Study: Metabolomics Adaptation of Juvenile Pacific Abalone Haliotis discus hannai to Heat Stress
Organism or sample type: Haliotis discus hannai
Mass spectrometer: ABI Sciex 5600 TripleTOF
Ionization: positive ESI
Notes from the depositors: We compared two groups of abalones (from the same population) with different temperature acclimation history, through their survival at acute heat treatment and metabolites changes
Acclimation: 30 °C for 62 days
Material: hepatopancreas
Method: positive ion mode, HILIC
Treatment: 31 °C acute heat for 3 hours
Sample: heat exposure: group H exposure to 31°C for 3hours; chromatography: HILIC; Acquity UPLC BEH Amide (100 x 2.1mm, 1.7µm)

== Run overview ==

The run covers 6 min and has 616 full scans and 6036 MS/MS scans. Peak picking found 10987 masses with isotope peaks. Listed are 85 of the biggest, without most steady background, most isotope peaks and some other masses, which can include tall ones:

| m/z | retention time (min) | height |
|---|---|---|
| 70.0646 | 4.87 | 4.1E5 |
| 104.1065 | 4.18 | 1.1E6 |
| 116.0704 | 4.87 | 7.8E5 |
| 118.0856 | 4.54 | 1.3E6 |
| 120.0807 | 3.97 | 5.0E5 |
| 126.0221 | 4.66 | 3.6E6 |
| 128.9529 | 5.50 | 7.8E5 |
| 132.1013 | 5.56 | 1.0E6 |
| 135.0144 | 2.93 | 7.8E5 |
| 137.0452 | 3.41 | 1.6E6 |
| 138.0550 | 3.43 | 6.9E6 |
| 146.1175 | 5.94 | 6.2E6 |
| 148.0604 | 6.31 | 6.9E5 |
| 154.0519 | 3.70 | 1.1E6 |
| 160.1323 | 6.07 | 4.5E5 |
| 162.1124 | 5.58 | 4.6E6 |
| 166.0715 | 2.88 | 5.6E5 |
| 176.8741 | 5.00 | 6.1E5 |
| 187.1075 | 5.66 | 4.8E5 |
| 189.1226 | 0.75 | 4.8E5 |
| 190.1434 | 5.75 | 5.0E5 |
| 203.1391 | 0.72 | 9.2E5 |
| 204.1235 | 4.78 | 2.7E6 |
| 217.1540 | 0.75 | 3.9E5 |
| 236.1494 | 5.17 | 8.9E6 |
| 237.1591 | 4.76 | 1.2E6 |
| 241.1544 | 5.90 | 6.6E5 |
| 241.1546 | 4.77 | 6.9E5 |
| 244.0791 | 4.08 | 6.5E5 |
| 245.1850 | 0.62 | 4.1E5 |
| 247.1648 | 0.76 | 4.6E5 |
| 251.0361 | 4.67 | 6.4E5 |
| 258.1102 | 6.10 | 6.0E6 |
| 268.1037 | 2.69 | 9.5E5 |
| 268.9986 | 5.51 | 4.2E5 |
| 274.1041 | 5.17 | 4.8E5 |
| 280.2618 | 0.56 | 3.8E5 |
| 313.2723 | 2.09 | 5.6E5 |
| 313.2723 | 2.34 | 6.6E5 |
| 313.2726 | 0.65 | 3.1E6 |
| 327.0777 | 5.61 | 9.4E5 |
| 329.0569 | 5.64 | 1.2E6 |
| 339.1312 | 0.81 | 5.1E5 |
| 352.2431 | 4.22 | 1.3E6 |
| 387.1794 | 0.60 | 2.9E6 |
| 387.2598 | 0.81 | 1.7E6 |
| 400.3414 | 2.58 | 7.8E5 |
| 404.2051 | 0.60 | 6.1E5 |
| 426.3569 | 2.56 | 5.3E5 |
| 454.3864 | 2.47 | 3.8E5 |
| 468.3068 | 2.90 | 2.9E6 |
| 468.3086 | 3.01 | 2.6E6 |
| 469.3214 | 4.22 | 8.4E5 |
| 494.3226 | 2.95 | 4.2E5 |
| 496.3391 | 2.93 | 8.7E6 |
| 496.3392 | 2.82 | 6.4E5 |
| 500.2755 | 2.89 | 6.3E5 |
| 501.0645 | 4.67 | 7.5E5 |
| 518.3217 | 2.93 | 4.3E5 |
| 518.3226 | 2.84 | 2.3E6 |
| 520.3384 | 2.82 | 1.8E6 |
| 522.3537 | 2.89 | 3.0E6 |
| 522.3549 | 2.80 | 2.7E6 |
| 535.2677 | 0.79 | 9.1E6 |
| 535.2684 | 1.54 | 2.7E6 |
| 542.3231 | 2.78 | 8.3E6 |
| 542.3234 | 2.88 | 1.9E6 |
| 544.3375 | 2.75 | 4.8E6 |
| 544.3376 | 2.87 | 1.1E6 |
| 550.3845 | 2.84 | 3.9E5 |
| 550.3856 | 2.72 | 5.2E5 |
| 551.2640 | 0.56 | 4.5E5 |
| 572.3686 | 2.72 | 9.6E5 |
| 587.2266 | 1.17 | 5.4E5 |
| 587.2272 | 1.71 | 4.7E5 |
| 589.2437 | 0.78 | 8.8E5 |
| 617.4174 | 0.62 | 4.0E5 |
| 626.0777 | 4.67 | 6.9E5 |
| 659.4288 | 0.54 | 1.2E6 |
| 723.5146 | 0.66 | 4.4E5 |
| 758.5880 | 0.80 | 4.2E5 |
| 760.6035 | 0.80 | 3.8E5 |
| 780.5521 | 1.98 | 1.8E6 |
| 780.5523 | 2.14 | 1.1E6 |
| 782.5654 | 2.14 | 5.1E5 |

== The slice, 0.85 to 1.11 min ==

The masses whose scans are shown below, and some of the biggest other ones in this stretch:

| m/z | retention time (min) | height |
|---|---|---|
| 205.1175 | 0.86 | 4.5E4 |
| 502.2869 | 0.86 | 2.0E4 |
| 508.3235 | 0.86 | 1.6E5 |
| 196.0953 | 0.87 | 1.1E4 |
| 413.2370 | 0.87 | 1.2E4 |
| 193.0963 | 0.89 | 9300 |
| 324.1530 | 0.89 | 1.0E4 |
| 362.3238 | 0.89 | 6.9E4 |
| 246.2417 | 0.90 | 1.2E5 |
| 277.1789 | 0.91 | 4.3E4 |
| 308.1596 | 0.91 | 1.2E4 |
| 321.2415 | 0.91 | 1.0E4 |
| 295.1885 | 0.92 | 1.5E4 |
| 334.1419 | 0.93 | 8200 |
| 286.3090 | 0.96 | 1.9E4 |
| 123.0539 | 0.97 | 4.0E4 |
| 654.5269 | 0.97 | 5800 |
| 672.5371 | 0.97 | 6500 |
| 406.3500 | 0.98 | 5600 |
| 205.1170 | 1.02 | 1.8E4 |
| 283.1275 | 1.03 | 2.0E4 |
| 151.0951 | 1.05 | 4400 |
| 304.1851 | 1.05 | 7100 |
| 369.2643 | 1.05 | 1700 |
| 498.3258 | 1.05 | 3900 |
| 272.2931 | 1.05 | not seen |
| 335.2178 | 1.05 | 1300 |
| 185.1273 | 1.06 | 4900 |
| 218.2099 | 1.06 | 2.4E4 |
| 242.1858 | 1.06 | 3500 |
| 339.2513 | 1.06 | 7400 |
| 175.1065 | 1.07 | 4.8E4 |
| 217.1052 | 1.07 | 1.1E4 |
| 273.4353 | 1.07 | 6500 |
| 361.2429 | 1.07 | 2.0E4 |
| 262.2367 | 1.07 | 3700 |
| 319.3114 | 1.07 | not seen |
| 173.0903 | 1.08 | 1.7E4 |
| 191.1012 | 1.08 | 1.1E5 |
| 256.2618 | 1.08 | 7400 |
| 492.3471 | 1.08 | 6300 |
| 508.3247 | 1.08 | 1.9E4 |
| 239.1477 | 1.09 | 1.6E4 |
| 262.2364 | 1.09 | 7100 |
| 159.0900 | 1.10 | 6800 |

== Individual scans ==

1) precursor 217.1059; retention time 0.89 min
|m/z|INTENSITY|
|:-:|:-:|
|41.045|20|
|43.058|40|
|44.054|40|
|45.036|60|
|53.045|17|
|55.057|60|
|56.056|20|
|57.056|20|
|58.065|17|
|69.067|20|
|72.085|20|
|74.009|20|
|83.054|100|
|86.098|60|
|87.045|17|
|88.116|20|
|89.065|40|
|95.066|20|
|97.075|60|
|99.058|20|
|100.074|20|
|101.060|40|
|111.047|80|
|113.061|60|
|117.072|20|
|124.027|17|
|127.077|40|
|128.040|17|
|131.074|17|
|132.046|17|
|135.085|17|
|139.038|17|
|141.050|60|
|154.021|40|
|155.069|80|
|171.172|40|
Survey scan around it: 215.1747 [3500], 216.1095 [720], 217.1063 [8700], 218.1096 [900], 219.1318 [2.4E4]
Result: Tentative composition C10H17O5+. Much of the strong signal is not assigned to this ion.

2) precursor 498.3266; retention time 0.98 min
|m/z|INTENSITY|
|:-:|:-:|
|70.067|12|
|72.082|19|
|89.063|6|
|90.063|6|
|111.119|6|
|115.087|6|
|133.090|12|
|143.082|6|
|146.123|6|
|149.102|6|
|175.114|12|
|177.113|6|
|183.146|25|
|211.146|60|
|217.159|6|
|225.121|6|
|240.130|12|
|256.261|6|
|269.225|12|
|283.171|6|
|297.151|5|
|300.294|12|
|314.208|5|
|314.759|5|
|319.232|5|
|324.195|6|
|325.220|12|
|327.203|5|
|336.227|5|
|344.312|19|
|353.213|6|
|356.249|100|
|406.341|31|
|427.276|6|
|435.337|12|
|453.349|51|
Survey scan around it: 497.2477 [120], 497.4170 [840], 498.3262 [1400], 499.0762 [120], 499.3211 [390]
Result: Tentative composition C23H48NO10+. The call may need more than this one scan.

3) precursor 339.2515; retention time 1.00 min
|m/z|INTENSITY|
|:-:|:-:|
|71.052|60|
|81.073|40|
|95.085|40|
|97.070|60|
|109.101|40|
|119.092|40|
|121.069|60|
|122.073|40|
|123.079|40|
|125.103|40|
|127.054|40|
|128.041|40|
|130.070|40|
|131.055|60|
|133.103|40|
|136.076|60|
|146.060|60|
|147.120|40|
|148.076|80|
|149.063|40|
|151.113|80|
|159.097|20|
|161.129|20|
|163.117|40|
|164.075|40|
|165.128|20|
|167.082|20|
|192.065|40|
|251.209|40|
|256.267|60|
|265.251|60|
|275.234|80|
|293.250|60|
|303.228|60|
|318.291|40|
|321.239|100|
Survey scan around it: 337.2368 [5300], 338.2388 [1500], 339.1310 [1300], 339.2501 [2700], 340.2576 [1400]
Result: Mass differences fit CH2O2 to 293.250. By mass alone: 133.103 C10H13+.

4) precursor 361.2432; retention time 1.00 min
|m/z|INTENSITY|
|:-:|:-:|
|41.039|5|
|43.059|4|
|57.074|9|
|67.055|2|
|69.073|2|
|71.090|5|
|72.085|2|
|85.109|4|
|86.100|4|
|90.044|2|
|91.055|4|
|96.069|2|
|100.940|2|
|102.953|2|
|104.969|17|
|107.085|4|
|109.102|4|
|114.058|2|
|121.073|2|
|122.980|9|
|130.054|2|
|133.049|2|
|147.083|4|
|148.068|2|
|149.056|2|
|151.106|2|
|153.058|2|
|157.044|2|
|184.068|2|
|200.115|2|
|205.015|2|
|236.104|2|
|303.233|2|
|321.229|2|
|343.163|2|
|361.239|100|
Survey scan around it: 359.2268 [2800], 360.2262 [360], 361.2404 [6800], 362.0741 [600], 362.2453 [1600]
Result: By mass alone: 109.102 C8H13+, 67.055 C5H7+, 41.039 C3H5+.

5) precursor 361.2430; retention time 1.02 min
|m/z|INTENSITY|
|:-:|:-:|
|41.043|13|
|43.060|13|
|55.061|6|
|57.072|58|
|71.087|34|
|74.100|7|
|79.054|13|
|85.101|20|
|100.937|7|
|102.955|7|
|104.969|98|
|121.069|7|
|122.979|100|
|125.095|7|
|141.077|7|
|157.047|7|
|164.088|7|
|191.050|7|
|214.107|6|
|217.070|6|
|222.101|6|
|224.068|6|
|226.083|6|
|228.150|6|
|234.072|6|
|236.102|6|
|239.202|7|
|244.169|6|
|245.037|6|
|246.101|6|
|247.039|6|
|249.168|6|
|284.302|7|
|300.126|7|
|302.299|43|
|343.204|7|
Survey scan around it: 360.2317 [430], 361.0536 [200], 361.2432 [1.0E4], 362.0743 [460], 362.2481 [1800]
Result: By mass alone: 85.101 C6H13+, 71.087 C5H11+.

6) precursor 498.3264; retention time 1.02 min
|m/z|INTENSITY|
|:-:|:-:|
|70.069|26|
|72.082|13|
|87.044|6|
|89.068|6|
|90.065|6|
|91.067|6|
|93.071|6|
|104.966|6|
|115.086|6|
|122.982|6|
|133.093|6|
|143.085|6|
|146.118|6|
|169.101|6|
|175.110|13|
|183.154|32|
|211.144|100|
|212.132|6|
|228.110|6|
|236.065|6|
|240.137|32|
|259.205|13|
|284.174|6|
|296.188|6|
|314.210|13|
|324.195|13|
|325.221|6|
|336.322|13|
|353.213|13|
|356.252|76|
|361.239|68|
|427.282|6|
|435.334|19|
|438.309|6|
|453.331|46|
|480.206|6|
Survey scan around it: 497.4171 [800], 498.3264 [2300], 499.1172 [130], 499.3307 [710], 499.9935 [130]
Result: By mass alone: 87.044 C4H7O2+, 72.082 C4H10N+.

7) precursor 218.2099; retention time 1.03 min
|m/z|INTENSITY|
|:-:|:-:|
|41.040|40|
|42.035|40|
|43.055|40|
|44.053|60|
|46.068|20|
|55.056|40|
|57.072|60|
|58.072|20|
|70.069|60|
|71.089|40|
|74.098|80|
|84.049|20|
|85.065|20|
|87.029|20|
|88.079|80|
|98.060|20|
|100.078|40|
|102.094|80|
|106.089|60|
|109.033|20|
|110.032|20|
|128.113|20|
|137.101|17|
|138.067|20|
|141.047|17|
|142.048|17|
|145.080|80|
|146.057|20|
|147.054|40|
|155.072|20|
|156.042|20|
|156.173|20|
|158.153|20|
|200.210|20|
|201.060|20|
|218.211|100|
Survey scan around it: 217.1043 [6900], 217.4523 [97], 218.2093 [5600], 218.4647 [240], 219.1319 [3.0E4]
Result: By mass alone: 43.055 C3H7+.

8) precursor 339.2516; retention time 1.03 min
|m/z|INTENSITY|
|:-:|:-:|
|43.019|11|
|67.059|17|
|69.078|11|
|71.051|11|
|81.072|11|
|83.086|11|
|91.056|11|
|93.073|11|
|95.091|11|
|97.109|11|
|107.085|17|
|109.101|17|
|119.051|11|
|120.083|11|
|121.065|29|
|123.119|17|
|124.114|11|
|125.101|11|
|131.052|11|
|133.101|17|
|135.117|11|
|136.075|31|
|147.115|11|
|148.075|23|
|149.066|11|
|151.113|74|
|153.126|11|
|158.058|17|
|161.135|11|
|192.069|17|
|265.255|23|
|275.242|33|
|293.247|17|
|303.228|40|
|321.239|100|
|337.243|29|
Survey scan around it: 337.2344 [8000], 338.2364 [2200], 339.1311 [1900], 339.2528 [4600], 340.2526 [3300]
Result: Mass differences fit CH2O2 to 293.247, C2H2O3 to 265.255. By mass alone: 161.135 C12H17+, 124.114 C8H14N+, 123.119 C9H15+, 83.086 C6H11+, 81.072 C6H9+, 71.051 C4H7O+, 43.019 C2H3O+.

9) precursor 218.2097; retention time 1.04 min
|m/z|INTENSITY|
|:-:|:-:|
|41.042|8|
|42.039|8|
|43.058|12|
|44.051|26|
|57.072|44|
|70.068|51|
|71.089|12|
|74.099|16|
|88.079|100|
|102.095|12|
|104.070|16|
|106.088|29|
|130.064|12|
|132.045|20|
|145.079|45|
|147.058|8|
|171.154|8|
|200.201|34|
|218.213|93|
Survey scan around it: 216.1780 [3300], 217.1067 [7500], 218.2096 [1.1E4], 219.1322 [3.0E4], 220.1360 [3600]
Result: Mass differences fit H2O to 200.201. By mass alone: 104.070 C4H10NO2+.

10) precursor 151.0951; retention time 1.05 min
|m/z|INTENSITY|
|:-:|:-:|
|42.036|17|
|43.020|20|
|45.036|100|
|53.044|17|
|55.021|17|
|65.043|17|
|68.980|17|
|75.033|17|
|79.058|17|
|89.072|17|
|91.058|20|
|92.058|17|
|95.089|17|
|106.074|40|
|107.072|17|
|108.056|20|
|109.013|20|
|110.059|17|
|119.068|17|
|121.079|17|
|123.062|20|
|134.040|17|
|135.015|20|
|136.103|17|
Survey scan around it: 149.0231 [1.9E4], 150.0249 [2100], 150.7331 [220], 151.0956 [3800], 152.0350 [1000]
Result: By mass alone: 89.072 C3H9N2O+.

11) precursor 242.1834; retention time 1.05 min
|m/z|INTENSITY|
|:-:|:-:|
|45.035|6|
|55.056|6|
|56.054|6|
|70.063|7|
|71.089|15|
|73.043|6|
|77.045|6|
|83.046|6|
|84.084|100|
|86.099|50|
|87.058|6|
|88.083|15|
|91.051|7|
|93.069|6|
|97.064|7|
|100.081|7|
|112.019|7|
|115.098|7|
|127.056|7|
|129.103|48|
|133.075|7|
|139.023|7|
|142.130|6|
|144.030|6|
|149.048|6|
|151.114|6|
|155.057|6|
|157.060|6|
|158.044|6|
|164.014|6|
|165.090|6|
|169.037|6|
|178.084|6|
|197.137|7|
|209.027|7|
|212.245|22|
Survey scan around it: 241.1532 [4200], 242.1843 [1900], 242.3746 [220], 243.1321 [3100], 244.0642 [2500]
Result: By mass alone: 45.035 C2H5O+.

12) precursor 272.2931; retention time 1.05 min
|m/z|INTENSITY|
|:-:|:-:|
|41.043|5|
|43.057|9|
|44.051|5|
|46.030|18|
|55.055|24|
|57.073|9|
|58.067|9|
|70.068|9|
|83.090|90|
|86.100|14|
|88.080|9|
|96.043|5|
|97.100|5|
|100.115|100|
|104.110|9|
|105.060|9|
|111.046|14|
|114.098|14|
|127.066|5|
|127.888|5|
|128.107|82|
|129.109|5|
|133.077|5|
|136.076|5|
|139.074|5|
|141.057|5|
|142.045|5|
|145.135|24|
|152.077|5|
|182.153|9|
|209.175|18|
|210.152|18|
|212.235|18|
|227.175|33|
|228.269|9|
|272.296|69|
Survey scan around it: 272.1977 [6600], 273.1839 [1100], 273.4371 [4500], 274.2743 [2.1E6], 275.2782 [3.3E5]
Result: By mass alone: 58.067 C3H8N+, 55.055 C4H7+.

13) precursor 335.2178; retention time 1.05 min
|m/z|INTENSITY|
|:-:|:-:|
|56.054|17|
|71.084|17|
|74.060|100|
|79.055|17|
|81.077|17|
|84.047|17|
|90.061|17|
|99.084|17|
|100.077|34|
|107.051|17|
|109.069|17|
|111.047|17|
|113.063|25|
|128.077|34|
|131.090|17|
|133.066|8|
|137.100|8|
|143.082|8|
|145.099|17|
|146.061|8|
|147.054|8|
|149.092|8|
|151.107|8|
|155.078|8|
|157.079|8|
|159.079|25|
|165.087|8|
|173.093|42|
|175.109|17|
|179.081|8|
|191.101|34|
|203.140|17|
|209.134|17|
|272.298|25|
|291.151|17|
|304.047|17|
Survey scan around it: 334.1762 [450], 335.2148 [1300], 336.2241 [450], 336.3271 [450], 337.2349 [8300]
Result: By mass alone: 149.092 C5H13N2O3+, 79.055 C6H7+, 74.060 C3H8NO+.

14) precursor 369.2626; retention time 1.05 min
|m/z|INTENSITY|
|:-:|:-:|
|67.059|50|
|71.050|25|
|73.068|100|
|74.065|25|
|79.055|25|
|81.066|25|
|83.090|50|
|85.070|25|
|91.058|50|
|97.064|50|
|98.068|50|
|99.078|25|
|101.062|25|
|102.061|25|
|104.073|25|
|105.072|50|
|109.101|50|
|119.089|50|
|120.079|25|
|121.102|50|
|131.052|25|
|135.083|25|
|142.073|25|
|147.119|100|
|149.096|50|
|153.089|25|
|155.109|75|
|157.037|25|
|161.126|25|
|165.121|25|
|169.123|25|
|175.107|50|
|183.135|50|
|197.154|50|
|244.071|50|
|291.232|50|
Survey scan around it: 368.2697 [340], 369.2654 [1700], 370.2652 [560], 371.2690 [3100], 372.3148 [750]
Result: By mass alone: 155.109 C9H15O2+, 147.119 C11H15+, 121.102 C9H13+, 105.072 C8H9+, 104.073 C4H10NO2+, 101.062 C5H9O2+, 79.055 C6H7+.

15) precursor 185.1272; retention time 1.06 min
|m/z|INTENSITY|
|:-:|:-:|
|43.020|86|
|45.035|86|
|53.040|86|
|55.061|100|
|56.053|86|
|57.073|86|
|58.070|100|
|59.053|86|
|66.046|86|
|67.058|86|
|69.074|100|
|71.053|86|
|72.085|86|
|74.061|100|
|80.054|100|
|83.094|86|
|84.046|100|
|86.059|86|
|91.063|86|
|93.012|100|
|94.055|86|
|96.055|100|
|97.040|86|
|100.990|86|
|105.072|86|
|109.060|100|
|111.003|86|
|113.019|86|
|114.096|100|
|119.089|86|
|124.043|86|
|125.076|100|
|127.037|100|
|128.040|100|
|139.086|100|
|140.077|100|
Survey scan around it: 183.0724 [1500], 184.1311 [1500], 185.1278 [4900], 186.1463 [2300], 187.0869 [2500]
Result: Tentative composition C9H17N2O2+. The call may need more than this one scan. Much of the strong signal is not assigned to this ion.

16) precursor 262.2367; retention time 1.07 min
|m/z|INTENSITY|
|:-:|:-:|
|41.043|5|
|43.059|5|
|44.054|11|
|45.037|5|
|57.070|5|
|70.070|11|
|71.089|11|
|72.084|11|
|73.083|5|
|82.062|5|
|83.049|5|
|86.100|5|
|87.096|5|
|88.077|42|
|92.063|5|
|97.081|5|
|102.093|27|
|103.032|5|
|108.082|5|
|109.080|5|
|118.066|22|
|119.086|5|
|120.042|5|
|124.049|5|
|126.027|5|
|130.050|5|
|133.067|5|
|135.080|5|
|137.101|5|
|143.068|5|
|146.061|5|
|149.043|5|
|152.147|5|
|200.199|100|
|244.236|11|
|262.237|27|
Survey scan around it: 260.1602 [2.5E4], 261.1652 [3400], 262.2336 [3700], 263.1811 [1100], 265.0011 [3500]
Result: Tentative composition C14H32NO3+. The call may need more than this one scan. Much of the strong signal is not assigned to this ion.

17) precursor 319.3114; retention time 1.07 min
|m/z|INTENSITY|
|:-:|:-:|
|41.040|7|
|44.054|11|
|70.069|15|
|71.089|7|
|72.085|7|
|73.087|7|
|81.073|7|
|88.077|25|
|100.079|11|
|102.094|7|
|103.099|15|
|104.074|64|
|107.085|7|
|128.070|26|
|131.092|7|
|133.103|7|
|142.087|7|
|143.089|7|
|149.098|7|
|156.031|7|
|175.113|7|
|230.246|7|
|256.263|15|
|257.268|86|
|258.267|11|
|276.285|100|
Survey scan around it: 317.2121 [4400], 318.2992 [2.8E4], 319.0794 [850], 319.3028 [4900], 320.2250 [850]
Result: By mass alone: 133.103 C10H13+, 103.099 C3H11N4+, 88.077 C4H10NO+, 41.040 C3H5+.

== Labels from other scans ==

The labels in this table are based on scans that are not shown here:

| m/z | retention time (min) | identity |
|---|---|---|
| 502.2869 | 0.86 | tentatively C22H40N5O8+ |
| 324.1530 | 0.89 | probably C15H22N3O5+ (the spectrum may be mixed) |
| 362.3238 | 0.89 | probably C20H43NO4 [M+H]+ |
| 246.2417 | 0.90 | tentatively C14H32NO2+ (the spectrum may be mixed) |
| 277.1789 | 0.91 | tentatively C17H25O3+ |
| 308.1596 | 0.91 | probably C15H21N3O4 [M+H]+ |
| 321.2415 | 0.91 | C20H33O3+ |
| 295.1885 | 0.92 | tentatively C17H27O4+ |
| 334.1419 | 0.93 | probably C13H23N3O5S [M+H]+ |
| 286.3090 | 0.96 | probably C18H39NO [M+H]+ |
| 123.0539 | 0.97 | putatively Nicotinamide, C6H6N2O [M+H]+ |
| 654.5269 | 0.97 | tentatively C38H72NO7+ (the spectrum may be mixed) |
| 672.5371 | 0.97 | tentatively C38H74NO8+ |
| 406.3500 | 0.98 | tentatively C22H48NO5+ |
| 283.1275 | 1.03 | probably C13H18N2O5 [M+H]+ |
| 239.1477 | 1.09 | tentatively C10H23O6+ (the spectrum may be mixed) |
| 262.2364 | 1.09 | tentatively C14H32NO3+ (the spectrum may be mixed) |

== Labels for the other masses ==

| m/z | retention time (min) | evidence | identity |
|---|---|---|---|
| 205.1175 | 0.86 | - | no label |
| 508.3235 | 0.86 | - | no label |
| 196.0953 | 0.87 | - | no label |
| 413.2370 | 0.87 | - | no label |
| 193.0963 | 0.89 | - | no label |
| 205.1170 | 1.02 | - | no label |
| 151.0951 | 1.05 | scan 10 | no label |
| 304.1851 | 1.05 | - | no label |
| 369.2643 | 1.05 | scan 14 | no label |
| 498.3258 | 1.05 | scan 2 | tentatively C23H48NO10+ |
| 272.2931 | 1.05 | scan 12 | no label |
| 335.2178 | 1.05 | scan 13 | no label |
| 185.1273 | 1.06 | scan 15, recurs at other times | tentatively C9H17N2O2+ (the spectrum may be mixed) (perhaps background, or a peak's tail) |
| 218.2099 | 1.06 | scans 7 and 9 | no label |
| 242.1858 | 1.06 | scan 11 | no label |
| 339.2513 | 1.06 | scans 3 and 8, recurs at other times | no label (perhaps background, or a peak's tail) |
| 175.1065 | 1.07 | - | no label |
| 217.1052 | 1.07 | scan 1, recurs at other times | tentatively C10H17O5+ (the spectrum may be mixed) (perhaps background, or a peak's tail) |
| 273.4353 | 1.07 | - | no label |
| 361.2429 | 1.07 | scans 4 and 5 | no label |
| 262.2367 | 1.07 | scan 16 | tentatively C14H32NO3+ (the spectrum may be mixed) |
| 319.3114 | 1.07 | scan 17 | no label |
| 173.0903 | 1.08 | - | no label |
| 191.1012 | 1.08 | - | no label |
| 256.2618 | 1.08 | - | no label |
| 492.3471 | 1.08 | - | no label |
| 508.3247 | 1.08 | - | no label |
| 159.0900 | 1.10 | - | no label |